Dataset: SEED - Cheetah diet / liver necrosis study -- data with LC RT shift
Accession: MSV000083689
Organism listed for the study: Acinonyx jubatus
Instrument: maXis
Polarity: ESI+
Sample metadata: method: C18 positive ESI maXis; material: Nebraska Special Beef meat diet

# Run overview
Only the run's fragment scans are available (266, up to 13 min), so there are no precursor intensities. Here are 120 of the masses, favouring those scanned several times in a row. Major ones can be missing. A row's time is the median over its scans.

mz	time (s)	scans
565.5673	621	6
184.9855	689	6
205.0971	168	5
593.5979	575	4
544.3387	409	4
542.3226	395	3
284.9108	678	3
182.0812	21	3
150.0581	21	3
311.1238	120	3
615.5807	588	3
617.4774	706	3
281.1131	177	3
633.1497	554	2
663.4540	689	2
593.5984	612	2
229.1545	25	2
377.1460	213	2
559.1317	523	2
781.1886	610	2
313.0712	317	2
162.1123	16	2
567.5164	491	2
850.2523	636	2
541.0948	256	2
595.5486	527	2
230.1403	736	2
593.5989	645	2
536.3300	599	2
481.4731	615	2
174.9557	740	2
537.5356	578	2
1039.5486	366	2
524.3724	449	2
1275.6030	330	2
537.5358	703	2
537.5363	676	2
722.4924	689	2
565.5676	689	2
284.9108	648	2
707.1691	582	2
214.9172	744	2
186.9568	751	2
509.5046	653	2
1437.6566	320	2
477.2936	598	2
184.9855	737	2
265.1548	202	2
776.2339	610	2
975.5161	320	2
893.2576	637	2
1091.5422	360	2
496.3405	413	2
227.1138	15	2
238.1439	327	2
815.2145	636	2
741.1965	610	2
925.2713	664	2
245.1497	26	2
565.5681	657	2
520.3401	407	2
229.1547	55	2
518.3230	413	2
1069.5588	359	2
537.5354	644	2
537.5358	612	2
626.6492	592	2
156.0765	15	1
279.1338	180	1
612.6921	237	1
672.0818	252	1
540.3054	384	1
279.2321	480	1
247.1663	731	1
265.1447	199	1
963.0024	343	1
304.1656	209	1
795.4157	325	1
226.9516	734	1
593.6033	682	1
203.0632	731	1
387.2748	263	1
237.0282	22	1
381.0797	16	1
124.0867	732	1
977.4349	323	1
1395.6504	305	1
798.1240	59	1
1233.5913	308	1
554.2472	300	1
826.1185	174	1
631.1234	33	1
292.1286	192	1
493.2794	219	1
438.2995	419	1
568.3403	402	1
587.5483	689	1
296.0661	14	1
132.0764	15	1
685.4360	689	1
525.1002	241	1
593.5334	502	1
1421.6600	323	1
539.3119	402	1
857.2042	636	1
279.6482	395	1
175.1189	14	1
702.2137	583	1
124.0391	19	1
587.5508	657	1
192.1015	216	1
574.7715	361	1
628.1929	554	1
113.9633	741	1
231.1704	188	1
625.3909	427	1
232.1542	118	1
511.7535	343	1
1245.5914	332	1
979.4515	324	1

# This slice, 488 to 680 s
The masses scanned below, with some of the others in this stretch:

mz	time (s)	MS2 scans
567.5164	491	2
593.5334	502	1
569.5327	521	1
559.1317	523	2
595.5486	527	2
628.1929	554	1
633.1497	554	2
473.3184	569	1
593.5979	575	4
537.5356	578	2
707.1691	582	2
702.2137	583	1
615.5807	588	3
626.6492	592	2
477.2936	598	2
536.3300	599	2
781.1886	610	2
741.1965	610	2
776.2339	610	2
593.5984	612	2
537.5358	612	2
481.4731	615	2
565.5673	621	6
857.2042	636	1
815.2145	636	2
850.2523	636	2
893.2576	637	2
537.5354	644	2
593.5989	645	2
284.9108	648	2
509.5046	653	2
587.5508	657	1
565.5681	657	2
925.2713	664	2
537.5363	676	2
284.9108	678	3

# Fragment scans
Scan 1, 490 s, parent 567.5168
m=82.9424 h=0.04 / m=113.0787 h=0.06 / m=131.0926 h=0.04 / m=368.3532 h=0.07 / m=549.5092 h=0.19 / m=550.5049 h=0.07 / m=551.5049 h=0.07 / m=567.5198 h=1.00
Likely inorganic or metal-containing ion.

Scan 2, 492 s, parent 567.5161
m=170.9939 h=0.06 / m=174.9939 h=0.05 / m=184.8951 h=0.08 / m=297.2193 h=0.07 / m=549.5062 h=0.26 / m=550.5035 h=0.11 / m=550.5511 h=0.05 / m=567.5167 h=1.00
Likely inorganic or metal-containing ion.

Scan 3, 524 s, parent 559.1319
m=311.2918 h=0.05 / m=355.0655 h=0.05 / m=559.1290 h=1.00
Likely siloxane background ion. A better scan would help confirm this.

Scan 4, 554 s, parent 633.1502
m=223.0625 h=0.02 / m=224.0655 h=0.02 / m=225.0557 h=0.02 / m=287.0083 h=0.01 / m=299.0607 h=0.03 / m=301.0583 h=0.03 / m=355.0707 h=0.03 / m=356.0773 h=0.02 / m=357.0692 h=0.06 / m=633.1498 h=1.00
Likely siloxane background ion.

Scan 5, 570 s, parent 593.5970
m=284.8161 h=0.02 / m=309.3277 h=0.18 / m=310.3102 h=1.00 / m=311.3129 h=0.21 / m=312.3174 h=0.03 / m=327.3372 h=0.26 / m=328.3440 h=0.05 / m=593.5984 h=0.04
Likely CCCCCCCCCCCCCCCCCC(=O)NCCNC(=O)CCCCCCCCCCCCCCCCC or a close isomer (C38H76N2O2, [M+H]+). Likely class: Fatty Acyls.
Annotated peaks: 593.5984 C38H77N2O2+ precursor; 327.3372 C20H43N2O+; 310.3102 C20H40NO+

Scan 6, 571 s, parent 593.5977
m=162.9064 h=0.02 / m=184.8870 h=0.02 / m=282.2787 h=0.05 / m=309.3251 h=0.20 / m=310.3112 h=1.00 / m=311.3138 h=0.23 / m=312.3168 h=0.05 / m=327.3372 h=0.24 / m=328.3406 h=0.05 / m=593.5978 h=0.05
Likely CCCCCCCCCCCCCCCCCC(=O)NCCNC(=O)CCCCCCCCCCCCCCCCC or a close isomer (C38H76N2O2, [M+H]+). Likely class: Fatty Acyls.
Annotated peaks: 593.5978 C38H77N2O2+ precursor; 327.3372 C20H43N2O+; 310.3112 C20H40NO+; 309.3251 C20H41N2+; 282.2787 C18H36NO+

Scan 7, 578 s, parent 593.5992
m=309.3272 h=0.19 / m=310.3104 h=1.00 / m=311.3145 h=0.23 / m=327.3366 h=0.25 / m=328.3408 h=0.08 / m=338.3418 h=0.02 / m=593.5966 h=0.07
Likely CCCCCCCCCCCCCCCCCC(=O)NCCNC(=O)CCCCCCCCCCCCCCCCC or a close isomer (C38H76N2O2, [M+H]+). Likely class: Fatty Acyls.
Annotated peaks: 593.5966 C38H77N2O2+ precursor; 327.3366 C20H43N2O+; 310.3104 C20H40NO+; 309.3272 C20H41N2+

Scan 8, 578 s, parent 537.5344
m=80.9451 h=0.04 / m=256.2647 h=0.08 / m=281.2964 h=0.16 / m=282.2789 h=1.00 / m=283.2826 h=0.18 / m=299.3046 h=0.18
Tentatively N-[2-(hexadecanoylamino)ethyl]hexadecanamide, CCCCCCCCCCCCCCCC(=O)NCCNC(=O)CCCCCCCCCCCCCCC or a related isomer (C34H68N2O2, [M+H]+).
Annotated peaks: 299.3046 C18H39N2O+; 282.2789 C18H36NO+

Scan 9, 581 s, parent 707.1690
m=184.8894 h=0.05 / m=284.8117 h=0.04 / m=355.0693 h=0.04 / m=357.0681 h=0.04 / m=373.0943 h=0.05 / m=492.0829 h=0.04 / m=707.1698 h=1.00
Likely siloxane background ion. A better scan would help confirm this.

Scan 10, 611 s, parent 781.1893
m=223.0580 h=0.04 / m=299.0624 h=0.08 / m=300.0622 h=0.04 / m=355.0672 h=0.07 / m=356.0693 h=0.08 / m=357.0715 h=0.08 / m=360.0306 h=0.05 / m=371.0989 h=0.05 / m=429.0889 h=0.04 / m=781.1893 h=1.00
Likely siloxane background ion.

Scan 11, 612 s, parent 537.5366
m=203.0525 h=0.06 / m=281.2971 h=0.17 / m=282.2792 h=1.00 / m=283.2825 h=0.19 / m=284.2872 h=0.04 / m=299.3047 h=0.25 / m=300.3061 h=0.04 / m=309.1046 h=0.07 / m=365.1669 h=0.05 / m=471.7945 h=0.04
Tentatively N-[2-(hexadecanoylamino)ethyl]hexadecanamide, CCCCCCCCCCCCCCCC(=O)NCCNC(=O)CCCCCCCCCCCCCCC or a related isomer (C34H68N2O2, [M+H]+). Likely class: Fatty Acyls. A better scan would help confirm this.
Annotated peaks: 299.3047 C18H39N2O+; 282.2792 C18H36NO+

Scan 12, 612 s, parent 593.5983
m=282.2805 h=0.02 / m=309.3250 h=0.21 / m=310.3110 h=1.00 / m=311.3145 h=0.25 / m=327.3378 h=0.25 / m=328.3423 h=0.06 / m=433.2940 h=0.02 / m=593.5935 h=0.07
Likely CCCCCCCCCCCCCCCCCC(=O)NCCNC(=O)CCCCCCCCCCCCCCCCC or a close isomer (C38H76N2O2, [M+H]+). Likely class: Fatty Acyls.
Annotated peaks: 593.5935 C38H77N2O2+ precursor; 327.3378 C20H43N2O+; 310.3110 C20H40NO+; 309.3250 C20H41N2+

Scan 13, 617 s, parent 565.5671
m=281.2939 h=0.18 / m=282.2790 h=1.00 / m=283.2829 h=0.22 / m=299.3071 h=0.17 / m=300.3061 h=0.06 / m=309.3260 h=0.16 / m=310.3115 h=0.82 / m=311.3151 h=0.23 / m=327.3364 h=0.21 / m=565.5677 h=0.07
Likely N-[2-(hexadecanoylamino)ethyl]octadecanamide, CCCCCCCCCCCCCCCCCC(=O)NCCNC(=O)CCCCCCCCCCCCCCC or a close isomer (C36H72N2O2, [M+H]+). Likely class: Fatty Acyls.
Annotated peaks: 565.5677 C36H73N2O2+ precursor; 327.3364 C20H43N2O+; 310.3115 C20H40NO+; 309.3260 C20H41N2+; 282.2790 C18H36NO+; 281.2939 C18H37N2+

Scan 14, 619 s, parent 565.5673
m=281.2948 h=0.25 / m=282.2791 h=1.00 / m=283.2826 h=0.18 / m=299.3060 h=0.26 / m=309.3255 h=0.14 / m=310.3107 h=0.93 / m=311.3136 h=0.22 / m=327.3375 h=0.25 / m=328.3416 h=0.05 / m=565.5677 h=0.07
Likely N-[2-(hexadecanoylamino)ethyl]octadecanamide, CCCCCCCCCCCCCCCCCC(=O)NCCNC(=O)CCCCCCCCCCCCCCC or a close isomer (C36H72N2O2, [M+H]+). Likely class: Fatty Acyls.
Annotated peaks: 565.5677 C36H73N2O2+ precursor; 327.3375 C20H43N2O+; 310.3107 C20H40NO+; 309.3255 C20H41N2+; 299.3060 C18H39N2O+; 282.2791 C18H36NO+; 281.2948 C18H37N2+

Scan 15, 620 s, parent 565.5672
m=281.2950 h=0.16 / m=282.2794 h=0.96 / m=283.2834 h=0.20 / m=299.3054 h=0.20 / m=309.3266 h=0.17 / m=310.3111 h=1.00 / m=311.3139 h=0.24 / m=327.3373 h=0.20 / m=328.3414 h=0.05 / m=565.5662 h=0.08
Likely N-[2-(hexadecanoylamino)ethyl]octadecanamide, CCCCCCCCCCCCCCCCCC(=O)NCCNC(=O)CCCCCCCCCCCCCCC or a close isomer (C36H72N2O2, [M+H]+). Likely class: Fatty Acyls.
Annotated peaks: 565.5662 C36H73N2O2+ precursor; 327.3373 C20H43N2O+; 310.3111 C20H40NO+; 309.3266 C20H41N2+; 299.3054 C18H39N2O+; 282.2794 C18H36NO+; 281.2950 C18H37N2+

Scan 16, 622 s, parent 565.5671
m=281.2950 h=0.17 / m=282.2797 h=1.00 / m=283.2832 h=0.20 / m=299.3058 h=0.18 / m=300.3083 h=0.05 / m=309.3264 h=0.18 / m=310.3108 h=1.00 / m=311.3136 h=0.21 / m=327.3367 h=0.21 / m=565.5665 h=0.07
Likely N-[2-(hexadecanoylamino)ethyl]octadecanamide, CCCCCCCCCCCCCCCCCC(=O)NCCNC(=O)CCCCCCCCCCCCCCC or a close isomer (C36H72N2O2, [M+H]+). Likely class: Fatty Acyls.
Annotated peaks: 565.5665 C36H73N2O2+ precursor; 327.3367 C20H43N2O+; 310.3108 C20H40NO+; 309.3264 C20H41N2+; 299.3058 C18H39N2O+; 282.2797 C18H36NO+; 281.2950 C18H37N2+

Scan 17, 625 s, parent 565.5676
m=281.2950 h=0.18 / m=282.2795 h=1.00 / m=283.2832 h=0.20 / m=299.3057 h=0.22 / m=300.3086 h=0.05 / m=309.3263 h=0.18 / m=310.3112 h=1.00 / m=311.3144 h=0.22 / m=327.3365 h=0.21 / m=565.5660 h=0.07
Likely N-[2-(hexadecanoylamino)ethyl]octadecanamide, CCCCCCCCCCCCCCCCCC(=O)NCCNC(=O)CCCCCCCCCCCCCCC or a close isomer (C36H72N2O2, [M+H]+). Likely class: Fatty Acyls.
Annotated peaks: 565.5660 C36H73N2O2+ precursor; 327.3365 C20H43N2O+; 310.3112 C20H40NO+; 309.3263 C20H41N2+; 299.3057 C18H39N2O+; 282.2795 C18H36NO+; 281.2950 C18H37N2+

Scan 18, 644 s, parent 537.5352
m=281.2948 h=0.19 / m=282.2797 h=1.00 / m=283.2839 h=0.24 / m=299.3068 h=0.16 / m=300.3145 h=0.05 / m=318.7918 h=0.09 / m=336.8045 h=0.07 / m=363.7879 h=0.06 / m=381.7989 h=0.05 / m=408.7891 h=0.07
Tentatively N-[2-(hexadecanoylamino)ethyl]hexadecanamide, CCCCCCCCCCCCCCCC(=O)NCCNC(=O)CCCCCCCCCCCCCCC or a related isomer (C34H68N2O2, [M+H]+). Likely class: Fatty Acyls.
Annotated peaks: 299.3068 C18H39N2O+; 282.2797 C18H36NO+; 281.2948 C18H37N2+

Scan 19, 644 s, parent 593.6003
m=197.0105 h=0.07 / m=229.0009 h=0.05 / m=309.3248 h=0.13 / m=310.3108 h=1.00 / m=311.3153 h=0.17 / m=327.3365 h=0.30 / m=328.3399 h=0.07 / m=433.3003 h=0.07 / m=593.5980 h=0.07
Likely CCCCCCCCCCCCCCCCCC(=O)NCCNC(=O)CCCCCCCCCCCCCCCCC or a close isomer (C38H76N2O2, [M+H]+).
Annotated peaks: 593.5980 C38H77N2O2+ precursor; 327.3365 C20H43N2O+; 310.3108 C20H40NO+; 309.3248 C20H41N2+

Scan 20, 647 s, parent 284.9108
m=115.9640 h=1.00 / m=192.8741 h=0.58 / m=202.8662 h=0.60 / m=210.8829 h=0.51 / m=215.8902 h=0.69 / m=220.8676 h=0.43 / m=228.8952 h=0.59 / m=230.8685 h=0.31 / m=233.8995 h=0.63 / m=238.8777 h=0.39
Likely inorganic or metal-containing ion.

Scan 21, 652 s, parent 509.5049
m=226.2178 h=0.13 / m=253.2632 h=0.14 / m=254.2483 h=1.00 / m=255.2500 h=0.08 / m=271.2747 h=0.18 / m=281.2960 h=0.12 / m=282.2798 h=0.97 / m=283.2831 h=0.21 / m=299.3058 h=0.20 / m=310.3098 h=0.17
Tentatively N-[2-(tetradecanoylamino)ethyl]hexadecanamide, CCCCCCCCCCCCCCCC(=O)NCCNC(=O)CCCCCCCCCCCCC or a related isomer (C32H64N2O2, [M+H]+). Likely class: Fatty Acyls.
Annotated peaks: 310.3098 C20H40NO+; 299.3058 C18H39N2O+; 282.2798 C18H36NO+; 281.2960 C18H37N2+; 271.2747 C16H35N2O+; 254.2483 C16H32NO+; 253.2632 C16H33N2+

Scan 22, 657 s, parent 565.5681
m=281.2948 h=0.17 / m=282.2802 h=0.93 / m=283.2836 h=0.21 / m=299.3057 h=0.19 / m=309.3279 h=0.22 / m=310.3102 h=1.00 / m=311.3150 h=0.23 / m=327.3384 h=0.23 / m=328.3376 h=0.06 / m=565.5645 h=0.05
The ion is C36H73N2O2+. A better scan would help confirm this.

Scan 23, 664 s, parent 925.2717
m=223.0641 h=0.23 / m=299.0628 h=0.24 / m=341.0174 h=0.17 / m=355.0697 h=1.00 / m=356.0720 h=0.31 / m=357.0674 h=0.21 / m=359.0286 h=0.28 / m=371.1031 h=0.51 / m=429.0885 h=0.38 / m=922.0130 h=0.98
Likely siloxane background ion.

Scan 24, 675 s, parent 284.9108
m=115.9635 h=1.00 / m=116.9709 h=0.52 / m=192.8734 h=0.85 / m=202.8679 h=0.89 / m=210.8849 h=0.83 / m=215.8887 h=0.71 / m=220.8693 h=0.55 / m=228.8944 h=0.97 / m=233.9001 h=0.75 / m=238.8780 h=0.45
Likely inorganic or metal-containing ion.

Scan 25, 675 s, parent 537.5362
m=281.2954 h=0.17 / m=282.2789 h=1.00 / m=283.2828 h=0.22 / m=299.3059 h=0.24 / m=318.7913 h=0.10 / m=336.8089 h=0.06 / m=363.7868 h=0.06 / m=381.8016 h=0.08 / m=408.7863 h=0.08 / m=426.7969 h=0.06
Ion C34H69N2O2+, likely [M+H]+ of C34H68N2O2; structure open. A better scan would help confirm this.
Annotated peaks: 299.3059 C18H39N2O+; 282.2789 C18H36NO+; 281.2954 C18H37N2+
Chance of each structure for C34H68N2O2 [M+H]+: N-[2-(hexadecanoylamino)ethyl]hexadecanamide, CCCCCCCCCCCCCCCC(=O)NCCNC(=O)CCCCCCCCCCCCCCC (0.28); 2-hexyl-N-[2-(2-hexyldecanoylamino)ethyl]decanamide, CCCCCCCCC(CCCCCC)C(=O)NCCNC(=O)C(CCCCCC)CCCCCCCC (0.03); not listed (0.69)

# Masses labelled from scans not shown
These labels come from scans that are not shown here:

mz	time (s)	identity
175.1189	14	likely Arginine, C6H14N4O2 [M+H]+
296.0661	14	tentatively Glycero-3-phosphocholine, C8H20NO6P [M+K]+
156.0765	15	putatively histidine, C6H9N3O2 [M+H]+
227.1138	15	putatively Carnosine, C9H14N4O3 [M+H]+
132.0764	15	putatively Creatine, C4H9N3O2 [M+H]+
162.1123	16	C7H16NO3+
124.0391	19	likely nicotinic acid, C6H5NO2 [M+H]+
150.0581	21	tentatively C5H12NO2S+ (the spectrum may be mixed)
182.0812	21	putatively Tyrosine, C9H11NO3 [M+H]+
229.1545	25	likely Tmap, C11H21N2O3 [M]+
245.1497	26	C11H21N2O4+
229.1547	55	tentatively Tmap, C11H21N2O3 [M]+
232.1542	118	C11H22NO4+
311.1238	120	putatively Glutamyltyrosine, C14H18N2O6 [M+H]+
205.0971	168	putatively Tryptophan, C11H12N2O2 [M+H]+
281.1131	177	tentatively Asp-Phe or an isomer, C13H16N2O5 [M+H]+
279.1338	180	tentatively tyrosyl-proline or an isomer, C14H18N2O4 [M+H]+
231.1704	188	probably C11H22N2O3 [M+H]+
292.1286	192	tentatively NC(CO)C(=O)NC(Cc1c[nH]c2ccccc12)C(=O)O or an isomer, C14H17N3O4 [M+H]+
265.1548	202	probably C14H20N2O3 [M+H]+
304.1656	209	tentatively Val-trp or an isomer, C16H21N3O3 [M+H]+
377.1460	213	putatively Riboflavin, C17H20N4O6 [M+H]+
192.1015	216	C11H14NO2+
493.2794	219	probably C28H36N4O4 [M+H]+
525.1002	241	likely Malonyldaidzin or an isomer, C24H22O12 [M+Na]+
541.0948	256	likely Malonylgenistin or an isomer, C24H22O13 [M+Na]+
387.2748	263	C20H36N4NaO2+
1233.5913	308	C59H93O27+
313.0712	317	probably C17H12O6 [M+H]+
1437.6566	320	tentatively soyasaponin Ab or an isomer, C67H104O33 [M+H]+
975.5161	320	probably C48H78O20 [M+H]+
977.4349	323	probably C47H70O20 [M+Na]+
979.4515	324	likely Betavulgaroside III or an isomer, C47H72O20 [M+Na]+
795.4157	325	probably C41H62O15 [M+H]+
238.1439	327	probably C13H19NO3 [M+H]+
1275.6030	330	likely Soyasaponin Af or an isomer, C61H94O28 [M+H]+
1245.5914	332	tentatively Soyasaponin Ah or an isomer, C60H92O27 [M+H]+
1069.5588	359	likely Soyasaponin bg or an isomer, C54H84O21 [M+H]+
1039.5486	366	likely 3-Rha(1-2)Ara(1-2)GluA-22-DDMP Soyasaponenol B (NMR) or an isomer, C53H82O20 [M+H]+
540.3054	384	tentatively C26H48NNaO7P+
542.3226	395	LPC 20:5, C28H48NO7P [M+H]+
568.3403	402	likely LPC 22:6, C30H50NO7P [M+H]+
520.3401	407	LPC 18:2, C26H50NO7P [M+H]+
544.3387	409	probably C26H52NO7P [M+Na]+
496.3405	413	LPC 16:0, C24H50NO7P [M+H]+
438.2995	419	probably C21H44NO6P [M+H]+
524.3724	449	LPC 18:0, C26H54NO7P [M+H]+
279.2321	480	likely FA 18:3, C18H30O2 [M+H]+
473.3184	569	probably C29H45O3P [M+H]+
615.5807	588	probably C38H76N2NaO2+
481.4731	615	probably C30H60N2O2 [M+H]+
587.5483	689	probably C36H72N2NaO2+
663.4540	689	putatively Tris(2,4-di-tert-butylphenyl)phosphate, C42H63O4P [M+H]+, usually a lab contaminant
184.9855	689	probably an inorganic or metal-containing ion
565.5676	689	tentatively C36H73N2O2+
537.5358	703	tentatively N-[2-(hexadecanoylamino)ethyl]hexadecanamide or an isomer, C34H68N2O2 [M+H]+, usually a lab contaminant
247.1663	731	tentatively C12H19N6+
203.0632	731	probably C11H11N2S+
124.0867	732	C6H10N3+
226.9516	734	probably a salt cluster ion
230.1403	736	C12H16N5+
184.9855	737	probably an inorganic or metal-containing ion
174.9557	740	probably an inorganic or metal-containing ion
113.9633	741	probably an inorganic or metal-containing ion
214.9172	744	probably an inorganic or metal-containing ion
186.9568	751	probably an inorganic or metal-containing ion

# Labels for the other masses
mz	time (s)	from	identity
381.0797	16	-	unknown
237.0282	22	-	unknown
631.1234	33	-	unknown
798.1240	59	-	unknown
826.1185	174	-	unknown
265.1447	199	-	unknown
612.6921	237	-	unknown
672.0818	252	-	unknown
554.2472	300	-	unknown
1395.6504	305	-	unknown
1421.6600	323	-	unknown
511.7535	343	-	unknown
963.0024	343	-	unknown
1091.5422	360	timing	probably [M+Na]+ of the molecule that gives 1069.5588 (likely Soyasaponin bg or an isomer)
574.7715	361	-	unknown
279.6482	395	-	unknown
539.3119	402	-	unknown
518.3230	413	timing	probably [M+Na]+ of the molecule that gives 496.3405 (LPC 16:0)
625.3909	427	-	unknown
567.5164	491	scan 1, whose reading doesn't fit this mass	unknown
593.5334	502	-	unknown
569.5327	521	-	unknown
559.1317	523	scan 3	probably a siloxane background ion
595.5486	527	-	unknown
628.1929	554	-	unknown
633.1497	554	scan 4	probably a siloxane background ion
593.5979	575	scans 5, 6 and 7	likely CCCCCCCCCCCCCCCCCC(=O)NCCNC(=O)CCCCCCCCCCCCCCCCC or an isomer, C38H76N2O2 [M+H]+, usually a lab contaminant
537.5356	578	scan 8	tentatively N-[2-(hexadecanoylamino)ethyl]hexadecanamide or an isomer, C34H68N2O2 [M+H]+, usually a lab contaminant
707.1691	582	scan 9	probably a siloxane background ion
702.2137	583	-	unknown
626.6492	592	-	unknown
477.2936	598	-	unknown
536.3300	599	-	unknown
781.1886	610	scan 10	probably a siloxane background ion
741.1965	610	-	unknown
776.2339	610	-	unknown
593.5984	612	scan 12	likely CCCCCCCCCCCCCCCCCC(=O)NCCNC(=O)CCCCCCCCCCCCCCCCC or an isomer, C38H76N2O2 [M+H]+, usually a lab contaminant
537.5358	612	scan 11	tentatively N-[2-(hexadecanoylamino)ethyl]hexadecanamide or an isomer, C34H68N2O2 [M+H]+, usually a lab contaminant
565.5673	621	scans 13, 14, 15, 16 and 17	likely N-[2-(hexadecanoylamino)ethyl]octadecanamide or an isomer, C36H72N2O2 [M+H]+, usually a lab contaminant
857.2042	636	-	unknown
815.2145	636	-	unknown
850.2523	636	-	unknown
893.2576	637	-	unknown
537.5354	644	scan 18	tentatively N-[2-(hexadecanoylamino)ethyl]hexadecanamide or an isomer, C34H68N2O2 [M+H]+, usually a lab contaminant
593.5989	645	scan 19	likely CCCCCCCCCCCCCCCCCC(=O)NCCNC(=O)CCCCCCCCCCCCCCCCC or an isomer, C38H76N2O2 [M+H]+, usually a lab contaminant
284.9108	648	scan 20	probably an inorganic or metal-containing ion
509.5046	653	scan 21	tentatively N-[2-(tetradecanoylamino)ethyl]hexadecanamide or an isomer, C32H64N2O2 [M+H]+, usually a lab contaminant
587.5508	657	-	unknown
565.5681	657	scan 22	probably C36H73N2O2+
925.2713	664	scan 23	probably a siloxane background ion
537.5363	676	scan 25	probably C34H68N2O2 [M+H]+
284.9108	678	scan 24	probably an inorganic or metal-containing ion
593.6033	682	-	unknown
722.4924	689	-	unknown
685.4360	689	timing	probably [M+Na]+ of the molecule that gives 663.4540 (putatively Tris(2,4-di-tert-butylphenyl)phosphate), usually a lab contaminant
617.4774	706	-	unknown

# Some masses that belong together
- At 359 s, 2 masses probably come from one molecule, likely Soyasaponin bg or an isomer (C54H84O21): 1069.5588 [M+H]+ and 1091.5422 [M+Na]+.
- At 413 s, 2 masses probably come from one molecule, LPC 16:0 (C24H50NO7P): 496.3405 [M+H]+ and 518.3230 [M+Na]+.
- At 689 s, 2 masses probably come from one molecule, putatively Tris(2,4-di-tert-butylphenyl)phosphate (C42H63O4P), usually a lab contaminant: 663.4540 [M+H]+ and 685.4360 [M+Na]+.